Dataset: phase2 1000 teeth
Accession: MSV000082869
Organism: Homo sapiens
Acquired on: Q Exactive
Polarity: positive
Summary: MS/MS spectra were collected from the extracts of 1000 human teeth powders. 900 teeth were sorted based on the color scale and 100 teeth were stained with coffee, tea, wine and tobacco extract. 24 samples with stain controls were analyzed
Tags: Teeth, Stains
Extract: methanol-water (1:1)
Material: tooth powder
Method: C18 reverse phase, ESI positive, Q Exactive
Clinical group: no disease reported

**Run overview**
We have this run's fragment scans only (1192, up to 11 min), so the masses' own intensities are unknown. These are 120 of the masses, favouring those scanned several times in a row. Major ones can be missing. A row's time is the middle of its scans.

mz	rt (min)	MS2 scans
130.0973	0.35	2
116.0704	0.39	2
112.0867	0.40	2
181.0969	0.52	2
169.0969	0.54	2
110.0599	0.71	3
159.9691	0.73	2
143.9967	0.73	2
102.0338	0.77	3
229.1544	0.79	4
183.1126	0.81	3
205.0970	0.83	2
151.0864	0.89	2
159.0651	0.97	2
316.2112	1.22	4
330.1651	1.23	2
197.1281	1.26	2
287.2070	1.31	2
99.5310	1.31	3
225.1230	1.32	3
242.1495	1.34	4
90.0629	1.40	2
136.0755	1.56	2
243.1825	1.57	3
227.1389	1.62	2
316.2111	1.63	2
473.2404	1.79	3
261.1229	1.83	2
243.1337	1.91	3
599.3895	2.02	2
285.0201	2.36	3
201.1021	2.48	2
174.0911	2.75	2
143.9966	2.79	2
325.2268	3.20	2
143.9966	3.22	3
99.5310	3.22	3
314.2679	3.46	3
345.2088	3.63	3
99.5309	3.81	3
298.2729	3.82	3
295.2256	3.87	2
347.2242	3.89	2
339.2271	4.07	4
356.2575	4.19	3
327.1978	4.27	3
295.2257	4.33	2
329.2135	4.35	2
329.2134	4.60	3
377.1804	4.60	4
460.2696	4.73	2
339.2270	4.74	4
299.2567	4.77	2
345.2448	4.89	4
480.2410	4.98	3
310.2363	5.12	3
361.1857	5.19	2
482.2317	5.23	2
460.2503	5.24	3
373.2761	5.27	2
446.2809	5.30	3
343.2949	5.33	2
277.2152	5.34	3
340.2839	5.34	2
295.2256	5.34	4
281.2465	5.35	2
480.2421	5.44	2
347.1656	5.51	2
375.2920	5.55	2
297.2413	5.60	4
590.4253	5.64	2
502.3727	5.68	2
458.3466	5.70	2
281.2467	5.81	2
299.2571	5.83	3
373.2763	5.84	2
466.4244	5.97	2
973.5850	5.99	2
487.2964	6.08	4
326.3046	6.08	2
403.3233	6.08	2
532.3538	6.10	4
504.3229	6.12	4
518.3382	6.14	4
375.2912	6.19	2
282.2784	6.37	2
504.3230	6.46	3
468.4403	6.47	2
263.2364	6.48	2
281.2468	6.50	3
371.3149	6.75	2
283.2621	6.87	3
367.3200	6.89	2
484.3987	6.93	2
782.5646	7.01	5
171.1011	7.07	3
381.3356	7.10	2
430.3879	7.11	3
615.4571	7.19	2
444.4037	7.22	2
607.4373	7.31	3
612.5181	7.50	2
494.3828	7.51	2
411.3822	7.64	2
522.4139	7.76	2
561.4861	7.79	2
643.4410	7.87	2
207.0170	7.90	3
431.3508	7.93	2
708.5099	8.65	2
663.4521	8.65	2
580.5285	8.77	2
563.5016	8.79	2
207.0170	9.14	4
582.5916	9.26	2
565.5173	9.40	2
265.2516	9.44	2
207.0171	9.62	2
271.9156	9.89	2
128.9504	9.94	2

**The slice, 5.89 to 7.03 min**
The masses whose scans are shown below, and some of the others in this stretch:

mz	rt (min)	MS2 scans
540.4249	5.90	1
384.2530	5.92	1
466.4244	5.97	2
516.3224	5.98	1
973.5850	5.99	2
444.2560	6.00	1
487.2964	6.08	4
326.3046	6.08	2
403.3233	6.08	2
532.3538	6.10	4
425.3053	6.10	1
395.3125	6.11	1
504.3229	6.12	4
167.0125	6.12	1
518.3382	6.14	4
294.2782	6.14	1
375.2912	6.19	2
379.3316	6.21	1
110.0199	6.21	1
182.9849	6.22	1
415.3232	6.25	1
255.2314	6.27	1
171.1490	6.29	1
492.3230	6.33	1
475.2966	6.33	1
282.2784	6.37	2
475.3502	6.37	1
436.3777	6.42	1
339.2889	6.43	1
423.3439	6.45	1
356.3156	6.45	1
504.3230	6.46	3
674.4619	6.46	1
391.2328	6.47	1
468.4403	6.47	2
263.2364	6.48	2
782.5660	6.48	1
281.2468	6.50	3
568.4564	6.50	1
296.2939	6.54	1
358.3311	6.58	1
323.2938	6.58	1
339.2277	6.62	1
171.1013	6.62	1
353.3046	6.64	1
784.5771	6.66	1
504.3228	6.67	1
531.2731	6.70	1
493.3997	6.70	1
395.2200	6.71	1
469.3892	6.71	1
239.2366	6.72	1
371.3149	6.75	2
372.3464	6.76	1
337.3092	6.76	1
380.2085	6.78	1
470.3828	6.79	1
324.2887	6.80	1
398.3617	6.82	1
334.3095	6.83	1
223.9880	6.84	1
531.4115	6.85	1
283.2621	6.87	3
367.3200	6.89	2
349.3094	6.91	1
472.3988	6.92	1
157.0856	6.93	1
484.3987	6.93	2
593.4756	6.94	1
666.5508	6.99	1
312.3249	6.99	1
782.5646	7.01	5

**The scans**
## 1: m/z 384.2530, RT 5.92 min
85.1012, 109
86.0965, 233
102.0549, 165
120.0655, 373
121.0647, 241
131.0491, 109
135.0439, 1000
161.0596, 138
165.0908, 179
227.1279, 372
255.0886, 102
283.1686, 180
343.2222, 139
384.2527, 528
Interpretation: Assigned product ions: 135.0439 C8H7O2+, 120.0655 C4H10NO3+. [M+H]+ of C24H33NO3: guineensine, CC(C)CNC(=O)C=CC=CCCCCCCC=Cc1ccc2c(c1)OCO2, or an isomer much like it. Confidence 0.95.
Candidates for C24H33NO3 [M+H]+, with the chance of each: guineensine, CC(C)CNC(=O)C=CC=CCCCCCCC=Cc1ccc2c(c1)OCO2: 34%; other: 66%

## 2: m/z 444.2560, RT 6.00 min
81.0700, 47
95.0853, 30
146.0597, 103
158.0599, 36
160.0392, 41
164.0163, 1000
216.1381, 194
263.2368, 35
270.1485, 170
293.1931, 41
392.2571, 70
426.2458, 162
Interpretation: Assigned ions: 270.1485 C17H20NO2+, 216.1381 C14H18NO+, 164.0163 C8H6NOS+. Tentative composition C26H38NO3S+. Confidence 0.53.

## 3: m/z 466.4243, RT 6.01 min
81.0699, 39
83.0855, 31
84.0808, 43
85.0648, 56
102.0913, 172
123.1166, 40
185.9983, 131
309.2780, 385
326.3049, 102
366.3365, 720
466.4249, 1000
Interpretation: Peaks explained: 366.3365 C23H44NO2+, 309.2780 C20H37O2+. Likely formula C29H55NO3 ([M+H]+, ion C29H56NO3+). Confidence 0.97.
Candidates for C29H55NO3 [M+H]+, with the chance of each: CCCCCCCCC=CCCCCCCCC(=O)OCCN1C(C)(C)CC(O)CC1(C)C (in silico): 17%; other: 83%

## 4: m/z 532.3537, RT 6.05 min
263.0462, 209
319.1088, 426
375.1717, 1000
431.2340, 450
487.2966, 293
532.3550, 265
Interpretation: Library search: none. Candidate ion formulas, none certain: C31H51NO4P+ 0.38. Losses from the precursor: C2H7N to 487.2966.

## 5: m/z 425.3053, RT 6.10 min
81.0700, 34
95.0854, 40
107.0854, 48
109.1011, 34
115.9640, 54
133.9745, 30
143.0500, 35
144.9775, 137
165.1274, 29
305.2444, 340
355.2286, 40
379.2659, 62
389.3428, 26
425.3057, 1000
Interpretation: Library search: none. No formula scored well. By mass alone: 165.1274 C11H17O+, 109.1011 C8H13+, 107.0854 C8H11+, 95.0854 C7H11+, 81.0700 C6H9+.

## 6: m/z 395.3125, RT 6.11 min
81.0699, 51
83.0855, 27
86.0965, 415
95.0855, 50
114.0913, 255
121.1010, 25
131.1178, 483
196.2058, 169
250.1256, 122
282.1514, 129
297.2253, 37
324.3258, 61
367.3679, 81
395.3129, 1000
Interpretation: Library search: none. No formula scored well. By mass alone: 131.1178 C6H15N2O+, 114.0913 C6H12NO+, 95.0855 C7H11+, 86.0965 C5H12N+, 81.0699 C6H9+. Often a marker: 86.0965 (leucine or isoleucine immonium); isomers are possible.

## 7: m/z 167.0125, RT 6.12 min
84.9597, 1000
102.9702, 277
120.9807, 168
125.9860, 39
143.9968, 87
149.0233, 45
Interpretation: Likely inorganic or metal-containing ion. Confidence 0.80.

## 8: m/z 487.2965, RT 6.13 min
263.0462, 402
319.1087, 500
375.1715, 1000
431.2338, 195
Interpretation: Fragment formulas: 375.1715 C21H28O4P+, 319.1087 C17H20O4P+. Tentatively CC(C)(C)c1cc2c(c(C(C)(C)C)c1)OP(=O)(O)Oc1c(cc(C(C)(C)C)cc1C(C)(C)C)C2 (C29H43O4P, [M+H]+). Confidence 0.54.
Candidates for C29H43O4P [M+H]+, with the chance of each: CC(C)(C)c1cc2c(c(C(C)(C)C)c1)OP(=O)(O)Oc1c(cc(C(C)(C)C)cc1C(C)(C)C)C2: 54%; CC(C)(C)c1ccc2c(C(C)(C)C)c1Cc1c(C(C)(C)C)ccc(c1C(C)(C)C)OP(=O)(O)O2: 4%; COP1(=O)Oc2c(cc(C(C)(C)C)cc2C(C)(C)C)-c2cc(C(C)(C)C)cc(C(C)(C)C)c2O1: 4%; CC(C)(C)c1cc2c(c(C(C)(C)C)c1)Cc1c(cc(C(C)(C)C)cc1C(C)(C)C)OP(=O)(O)O2: 4%; other: 34%

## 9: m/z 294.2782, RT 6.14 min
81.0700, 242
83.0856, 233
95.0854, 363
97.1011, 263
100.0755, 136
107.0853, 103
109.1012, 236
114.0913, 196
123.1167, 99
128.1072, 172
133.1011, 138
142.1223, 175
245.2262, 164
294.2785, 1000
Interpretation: Assigned ions: 97.1011 C7H13+, 95.0854 C7H11+. Tentatively the lipid FA 18:2 amide of methylamine (C19H35NO, [M+H]+). Confidence 0.70.

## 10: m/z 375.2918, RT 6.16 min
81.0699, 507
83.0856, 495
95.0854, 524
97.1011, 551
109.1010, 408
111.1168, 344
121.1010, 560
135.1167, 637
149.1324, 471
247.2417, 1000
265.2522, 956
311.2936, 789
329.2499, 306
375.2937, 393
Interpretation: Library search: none. Candidate ion formulas, none certain: C21H43O3S+ 0.82. Top candidate: [M+H]+ of C21H42O3S. If C21H43O3S+: fragment formulas: 311.2936 C20H39O2+, 265.2522 C18H33O+, 247.2417 C18H31+, 135.1167 C10H15+, 121.1010 C9H13+, 97.1011 C7H13+. Losses from the precursor: C2H6O to 329.2499.

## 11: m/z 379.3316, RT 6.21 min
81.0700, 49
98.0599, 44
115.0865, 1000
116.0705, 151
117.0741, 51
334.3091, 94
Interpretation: Fragments: 116.0705 C5H10NO2+, 115.0865 C5H11N2O+. Best formula C23H42N2O2 as [M+H]+; not identified further.

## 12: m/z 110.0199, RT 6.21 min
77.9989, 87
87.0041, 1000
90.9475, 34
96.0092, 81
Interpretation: Likely inorganic or metal-containing ion. A better scan would help confirm this. Confidence 0.90.

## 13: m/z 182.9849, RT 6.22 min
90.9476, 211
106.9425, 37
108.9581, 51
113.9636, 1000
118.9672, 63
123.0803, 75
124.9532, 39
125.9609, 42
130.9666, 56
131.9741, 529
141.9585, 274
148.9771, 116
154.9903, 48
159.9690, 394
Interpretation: Likely inorganic or metal-containing ion. Confidence 0.80.

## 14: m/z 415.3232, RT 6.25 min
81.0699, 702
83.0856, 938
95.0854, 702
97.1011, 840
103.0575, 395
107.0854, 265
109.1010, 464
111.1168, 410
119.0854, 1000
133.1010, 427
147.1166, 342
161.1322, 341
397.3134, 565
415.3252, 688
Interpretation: Tentative composition C23H44NO5+. What was isolated is the M+1 isotope of that ion. Confidence 0.72.

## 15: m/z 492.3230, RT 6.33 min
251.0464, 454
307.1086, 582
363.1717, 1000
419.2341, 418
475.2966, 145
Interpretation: Assigned ions: 419.2341 C24H36O4P+, 363.1717 C20H28O4P+, 307.1086 C16H20O4P+, 251.0464 C12H12O4P+. Tentatively bis(2,4-ditert-butylphenyl) hydrogen phosphate, CC(C)(C)c1ccc(OP(=O)(O)Oc2ccc(C(C)(C)C)cc2C(C)(C)C)c(C(C)(C)C)c1 (C28H43O4P, [M+NH4]+). Confidence 0.64. Class: Organic phosphoric acids and derivatives.
Candidates for C28H43O4P [M+NH4]+, with the chance of each: bis(2,4-ditert-butylphenyl) hydrogen phosphate, CC(C)(C)c1ccc(OP(=O)(O)Oc2ccc(C(C)(C)C)cc2C(C)(C)C)c(C(C)(C)C)c1: 64%; bis(2,6-ditert-butylphenyl) hydrogen phosphate, CC(C)(C)c1cccc(C(C)(C)C)c1OP(=O)(O)Oc1c(C(C)(C)C)cccc1C(C)(C)C: 4%; bis(3,5-ditert-butylphenyl) hydrogen phosphate, CC(C)(C)c1cc(OP(=O)(O)Oc2cc(C(C)(C)C)cc(C(C)(C)C)c2)cc(C(C)(C)C)c1: 3%; other: 29%

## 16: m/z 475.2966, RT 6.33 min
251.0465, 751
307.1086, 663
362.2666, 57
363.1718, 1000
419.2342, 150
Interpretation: Comes out with scan 15, and together they fit one molecule, C28H43O4P, as [M+NH4]+ there and [M+H]+ here. Fragment formulas: 363.1718 C20H28O4P+, 251.0465 C12H12O4P+. Tentatively bis(2,4-ditert-butylphenyl) hydrogen phosphate, CC(C)(C)c1ccc(OP(=O)(O)Oc2ccc(C(C)(C)C)cc2C(C)(C)C)c(C(C)(C)C)c1 (C28H43O4P, [M+H]+). Confidence 0.51.
Candidates for C28H43O4P [M+H]+, with the chance of each: bis(2,4-ditert-butylphenyl) hydrogen phosphate, CC(C)(C)c1ccc(OP(=O)(O)Oc2ccc(C(C)(C)C)cc2C(C)(C)C)c(C(C)(C)C)c1: 51%; other: 49%

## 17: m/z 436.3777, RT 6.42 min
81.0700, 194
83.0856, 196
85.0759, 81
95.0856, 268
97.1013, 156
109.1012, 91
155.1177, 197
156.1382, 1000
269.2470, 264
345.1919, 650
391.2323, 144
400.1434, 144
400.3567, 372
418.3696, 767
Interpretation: Assigned ions: 400.3567 C27H46NO+, 269.2470 C17H33O2+, 156.1382 C9H18NO+, 95.0856 C7H11+, 83.0856 C6H11+, 81.0700 C6H9+. The ion is C27H50NO3+. Confidence 0.96.
Candidates, with the chance of each: Haloxyline b, O=C(C=CC=CCCCCCCCCCCCCCCCCCO)N1CCCC(O)C1 as [M+H]+: 5%; 7alpha,25-dihydroxycholesterol, CC(CCCC(C)(C)O)C1CCC2C3C(O)C=C4CC(O)CCC4(C)C3CCC12C as [M+NH4]+: 5%; other: 90%

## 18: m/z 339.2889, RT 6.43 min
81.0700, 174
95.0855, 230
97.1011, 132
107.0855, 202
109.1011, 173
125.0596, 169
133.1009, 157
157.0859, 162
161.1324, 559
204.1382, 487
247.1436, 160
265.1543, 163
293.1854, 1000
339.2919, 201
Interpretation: Fragment formulas: 161.1324 C12H17+, 125.0596 C7H9O2+, 109.1011 C8H13+, 107.0855 C8H11+, 95.0855 C7H11+, 81.0700 C6H9+. Tentative composition C21H39O3+. Confidence 0.73.

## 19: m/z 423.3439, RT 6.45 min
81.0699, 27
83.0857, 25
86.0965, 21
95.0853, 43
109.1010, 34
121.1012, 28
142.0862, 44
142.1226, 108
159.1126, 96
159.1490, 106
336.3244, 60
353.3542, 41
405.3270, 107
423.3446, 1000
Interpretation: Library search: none. No formula scored well. By mass alone: 159.1490 C8H19N2O+, 159.1126 C7H15N2O2+, 142.1226 C8H16NO+, 142.0862 C7H12NO2+, 95.0853 C7H11+.

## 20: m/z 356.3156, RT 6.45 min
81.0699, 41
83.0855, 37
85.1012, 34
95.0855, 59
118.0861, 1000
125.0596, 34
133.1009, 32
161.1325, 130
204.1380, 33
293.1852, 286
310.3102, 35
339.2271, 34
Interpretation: Fragment formulas: 118.0861 C5H12NO2+, 95.0855 C7H11+, 81.0699 C6H9+. [M+H]+ of C21H41NO3; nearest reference CCCCCCCCCCCCCCCC(=O)NC(C(=O)O)C(C)C, or a close isomer. Branching and double-bond position are not determined by this spectrum.

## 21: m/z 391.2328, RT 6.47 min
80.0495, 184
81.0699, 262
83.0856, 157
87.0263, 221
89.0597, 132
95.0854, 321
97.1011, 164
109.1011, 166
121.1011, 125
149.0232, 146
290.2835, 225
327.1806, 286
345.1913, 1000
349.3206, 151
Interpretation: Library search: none. Candidate ion formulas, none certain: C20H31N4O4+ 0.13. Losses from the precursor: C2H6O to 345.1913. By mass alone: 109.1011 C8H13+, 97.1011 C7H13+, 95.0854 C7H11+, 81.0699 C6H9+, 80.0495 C5H6N+.

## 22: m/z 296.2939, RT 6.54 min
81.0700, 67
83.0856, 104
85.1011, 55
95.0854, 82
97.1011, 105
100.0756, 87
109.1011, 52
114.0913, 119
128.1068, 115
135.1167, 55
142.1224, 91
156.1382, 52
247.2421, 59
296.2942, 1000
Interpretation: Assigned product ions: 128.1068 C7H14NO+, 114.0913 C6H12NO+, 97.1011 C7H13+. Likely formula C19H37NO ([M+H]+, ion C19H38NO+). Confidence 0.79.

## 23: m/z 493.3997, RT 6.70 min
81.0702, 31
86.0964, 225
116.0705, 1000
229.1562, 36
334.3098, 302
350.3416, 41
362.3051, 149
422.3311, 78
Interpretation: Peaks explained: 334.3098 C22H40NO+, 116.0705 C5H10NO2+. Likely formula C29H52N2O4 ([M+H]+, ion C29H53N2O4+). Confidence 0.91.

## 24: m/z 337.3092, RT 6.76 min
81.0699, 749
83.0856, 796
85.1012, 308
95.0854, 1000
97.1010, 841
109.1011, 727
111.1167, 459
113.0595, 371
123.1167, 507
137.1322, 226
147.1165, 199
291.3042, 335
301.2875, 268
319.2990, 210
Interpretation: Assigned product ions: 97.1010 C7H13+, 95.0854 C7H11+, 83.0856 C6H11+, 81.0699 C6H9+. The ion is C22H41O2+. Confidence 0.99.

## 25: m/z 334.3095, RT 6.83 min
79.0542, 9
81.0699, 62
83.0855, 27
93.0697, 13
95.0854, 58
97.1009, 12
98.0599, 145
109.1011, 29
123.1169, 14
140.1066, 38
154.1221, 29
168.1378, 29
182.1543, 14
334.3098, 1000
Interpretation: Assigned product ions: 154.1221 C9H16NO+, 140.1066 C8H14NO+, 109.1011 C8H13+, 98.0599 C5H8NO+, 95.0854 C7H11+, 81.0699 C6H9+. The ion is C22H40NO+. Confidence 0.99.

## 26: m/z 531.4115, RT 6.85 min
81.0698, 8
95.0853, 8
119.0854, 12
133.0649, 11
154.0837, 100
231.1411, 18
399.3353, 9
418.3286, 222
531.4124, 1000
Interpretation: Assigned product ions: 418.3286 C24H45NNaO3+, 154.0837 C6H13NNaO2+. Likely formula C30H56N2O4 ([M+Na]+, ion C30H56N2NaO4+). Confidence 0.99.
Candidates for C30H56N2O4 [M+Na]+, with the chance of each: CCCCCCCCC=CCCCCCCCC(=O)NC(C(=O)NC(C(=O)O)C(C)CC)C(C)CC (in silico): 7%; CCCCCCCCC=CCCCCCCCC(=O)NC(C(=O)NC(CC(C)C)C(=O)O)C(C)CC (in silico): 6%; CCCCCCCCC=CCCCCCCCC(=O)NC(CC(C)C)C(=O)NC(CC(C)C)C(=O)O (in silico): 3%; CCCCCCCCC=CCCCCCCCC(=O)NC(CC(C)C)C(=O)NC(C(=O)O)C(C)CC (in silico): 3%; other: 81%

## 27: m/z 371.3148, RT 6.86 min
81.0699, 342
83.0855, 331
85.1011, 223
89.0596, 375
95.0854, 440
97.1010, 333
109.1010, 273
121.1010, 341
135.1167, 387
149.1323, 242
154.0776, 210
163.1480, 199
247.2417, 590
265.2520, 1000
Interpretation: Level 3: related to MG 18:1, with +CH2 (+14.0157 Da). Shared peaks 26, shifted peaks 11. Formula C22H42O4, [M+H]+. Reads as one more CH2 (methylated form or homolog). Treat the relationship as a lead only.

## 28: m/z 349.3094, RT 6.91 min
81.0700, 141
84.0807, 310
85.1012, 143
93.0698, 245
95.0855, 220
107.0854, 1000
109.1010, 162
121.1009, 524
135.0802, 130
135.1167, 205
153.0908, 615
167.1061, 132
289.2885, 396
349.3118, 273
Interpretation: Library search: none. No formula scored well. Losses from the precursor: C2H4O2 to 289.2885. By mass alone: 121.1009 C9H13+, 107.0854 C8H11+, 95.0855 C7H11+, 93.0698 C7H9+, 84.0807 C5H10N+. Often a marker: 84.0807 (lysine or pipecolate immonium); isomers are possible.

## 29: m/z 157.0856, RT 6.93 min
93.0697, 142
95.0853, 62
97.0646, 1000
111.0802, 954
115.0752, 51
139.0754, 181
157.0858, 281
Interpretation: Fragment formulas: 111.0802 C7H11O+, 97.0646 C6H9O+. The ion is C8H13O3+. Confidence 1.00.

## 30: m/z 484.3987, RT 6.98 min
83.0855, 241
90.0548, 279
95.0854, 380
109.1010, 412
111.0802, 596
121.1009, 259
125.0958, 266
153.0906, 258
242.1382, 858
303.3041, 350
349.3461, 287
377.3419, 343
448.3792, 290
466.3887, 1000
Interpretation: Assigned ions: 466.3887 C28H52NO4+, 303.3041 C22H39+, 242.1382 C12H20NO4+, 111.0802 C7H11O+, 109.1010 C8H13+, 95.0854 C7H11+. Likely formula C28H53NO5 ([M+H]+, ion C28H54NO5+). Confidence 0.93.

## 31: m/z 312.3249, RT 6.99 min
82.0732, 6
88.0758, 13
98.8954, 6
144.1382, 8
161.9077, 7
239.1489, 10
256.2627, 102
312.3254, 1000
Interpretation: Peaks explained: 256.2627 C16H34NO+, 144.1382 C8H18NO+, 88.0758 C4H10NO+. Likely formula C20H41NO ([M+H]+, ion C20H42NO+). Confidence 0.95.
Candidates for C20H41NO [M+H]+, with the chance of each: Palmitamide, N-isobutyl-, CCCCCCCCCCCCCCCC(=O)NCC(C)C: 10%; N-butylhexadecanamide, CCCCCCCCCCCCCCCC(=O)NCCCC: 5%; other: 85%

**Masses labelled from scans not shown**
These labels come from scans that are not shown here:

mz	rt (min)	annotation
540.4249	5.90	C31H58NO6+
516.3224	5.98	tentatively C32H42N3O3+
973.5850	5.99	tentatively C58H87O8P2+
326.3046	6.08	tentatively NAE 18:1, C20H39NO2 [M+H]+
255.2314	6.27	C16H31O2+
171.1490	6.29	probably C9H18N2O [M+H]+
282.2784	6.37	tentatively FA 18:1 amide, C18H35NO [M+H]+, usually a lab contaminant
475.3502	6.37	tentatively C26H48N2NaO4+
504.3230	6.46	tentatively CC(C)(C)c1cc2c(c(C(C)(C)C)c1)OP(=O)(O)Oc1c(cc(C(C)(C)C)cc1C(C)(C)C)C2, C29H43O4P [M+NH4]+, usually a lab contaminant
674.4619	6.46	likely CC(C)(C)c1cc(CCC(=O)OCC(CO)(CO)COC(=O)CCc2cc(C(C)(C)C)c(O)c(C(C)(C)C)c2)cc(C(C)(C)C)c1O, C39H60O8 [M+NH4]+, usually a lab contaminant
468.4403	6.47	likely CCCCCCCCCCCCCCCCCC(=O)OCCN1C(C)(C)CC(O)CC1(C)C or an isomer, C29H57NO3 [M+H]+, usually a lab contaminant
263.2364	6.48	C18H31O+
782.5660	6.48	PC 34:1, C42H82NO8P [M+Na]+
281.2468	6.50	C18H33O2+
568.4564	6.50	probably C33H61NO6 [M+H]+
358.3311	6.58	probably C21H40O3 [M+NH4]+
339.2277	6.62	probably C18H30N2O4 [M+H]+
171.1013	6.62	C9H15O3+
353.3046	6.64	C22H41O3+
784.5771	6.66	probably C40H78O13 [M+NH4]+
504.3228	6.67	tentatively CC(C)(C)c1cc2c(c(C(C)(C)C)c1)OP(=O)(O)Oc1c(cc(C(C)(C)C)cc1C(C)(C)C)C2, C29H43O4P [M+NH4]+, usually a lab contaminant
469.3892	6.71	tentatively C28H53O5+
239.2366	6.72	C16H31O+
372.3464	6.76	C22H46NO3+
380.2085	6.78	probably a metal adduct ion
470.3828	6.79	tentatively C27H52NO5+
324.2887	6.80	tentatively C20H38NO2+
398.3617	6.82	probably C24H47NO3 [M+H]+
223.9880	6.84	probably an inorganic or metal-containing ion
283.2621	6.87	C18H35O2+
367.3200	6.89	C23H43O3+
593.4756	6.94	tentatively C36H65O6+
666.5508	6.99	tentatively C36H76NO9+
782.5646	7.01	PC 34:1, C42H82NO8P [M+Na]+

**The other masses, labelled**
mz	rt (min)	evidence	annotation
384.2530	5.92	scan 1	guineensine or an isomer, C24H33NO3 [M+H]+
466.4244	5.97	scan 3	probably C29H55NO3 [M+H]+
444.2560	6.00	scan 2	tentatively C26H38NO3S+
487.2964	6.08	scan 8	tentatively CC(C)(C)c1cc2c(c(C(C)(C)C)c1)OP(=O)(O)Oc1c(cc(C(C)(C)C)cc1C(C)(C)C)C2, C29H43O4P [M+H]+, usually a lab contaminant
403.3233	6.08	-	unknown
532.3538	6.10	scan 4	unknown
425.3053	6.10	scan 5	unknown
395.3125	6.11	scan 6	unknown
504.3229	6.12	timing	probably [M+NH4]+ of the molecule that gives 487.2964 (C29H43O4P), usually a lab contaminant
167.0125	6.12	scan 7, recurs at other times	probably an inorganic or metal-containing ion (perhaps background, or a peak's tail)
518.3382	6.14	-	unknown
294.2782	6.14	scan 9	tentatively FA 18:2 amide of methylamine, C19H35NO [M+H]+
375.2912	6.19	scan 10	unknown
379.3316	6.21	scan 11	probably C23H42N2O2 [M+H]+
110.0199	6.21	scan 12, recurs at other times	probably an inorganic or metal-containing ion (perhaps background, or a peak's tail)
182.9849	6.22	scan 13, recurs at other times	probably an inorganic or metal-containing ion (perhaps background, or a peak's tail)
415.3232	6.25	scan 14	perhaps an isotope peak of C23H44NO5+
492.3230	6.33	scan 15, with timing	probably [M+NH4]+ of the molecule that gives 475.2966 (C28H43O4P), usually a lab contaminant
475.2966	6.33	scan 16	tentatively bis(2,4-ditert-butylphenyl) hydrogen phosphate, C28H43O4P [M+H]+, usually a lab contaminant
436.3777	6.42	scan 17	C27H50NO3+
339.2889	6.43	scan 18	tentatively C21H39O3+
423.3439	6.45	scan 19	unknown
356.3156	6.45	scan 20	tentatively CCCCCCCCCCCCCCCC(=O)NC(C(=O)O)C(C)C or an isomer, C21H41NO3 [M+H]+
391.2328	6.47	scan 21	unknown
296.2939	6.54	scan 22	probably C19H37NO [M+H]+
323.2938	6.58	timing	probably [M+H-H2O]+ of the molecule that gives 358.3311 (C21H40O3)
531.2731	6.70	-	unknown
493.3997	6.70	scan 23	probably C29H52N2O4 [M+H]+
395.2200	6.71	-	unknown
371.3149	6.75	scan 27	probably C22H42O4 [M+H]+
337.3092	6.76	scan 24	C22H41O2+
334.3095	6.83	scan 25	C22H40NO+
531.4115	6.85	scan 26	probably C30H56N2O4 [M+Na]+
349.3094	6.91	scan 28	unknown
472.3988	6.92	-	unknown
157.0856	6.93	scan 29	C8H13O3+
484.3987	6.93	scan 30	probably C28H53NO5 [M+H]+
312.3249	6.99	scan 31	probably C20H41NO [M+H]+

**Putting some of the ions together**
- At 6.08 min, 2 masses probably come from one molecule, tentatively CC(C)(C)c1cc2c(c(C(C)(C)C)c1)OP(=O)(O)Oc1c(cc(C(C)(C)C)cc1C(C)(C)C)C2 (C29H43O4P), usually a lab contaminant: 487.2964 [M+H]+ and 504.3229 [M+NH4]+.
- At 6.33 min, 2 masses probably come from one molecule, tentatively bis(2,4-ditert-butylphenyl) hydrogen phosphate (C28H43O4P), usually a lab contaminant: 475.2966 [M+H]+ and 492.3230 [M+NH4]+.
- At 6.58 min, 2 masses probably come from one molecule, C21H40O3: 358.3311 [M+NH4]+ and 323.2938 [M+H-H2O]+.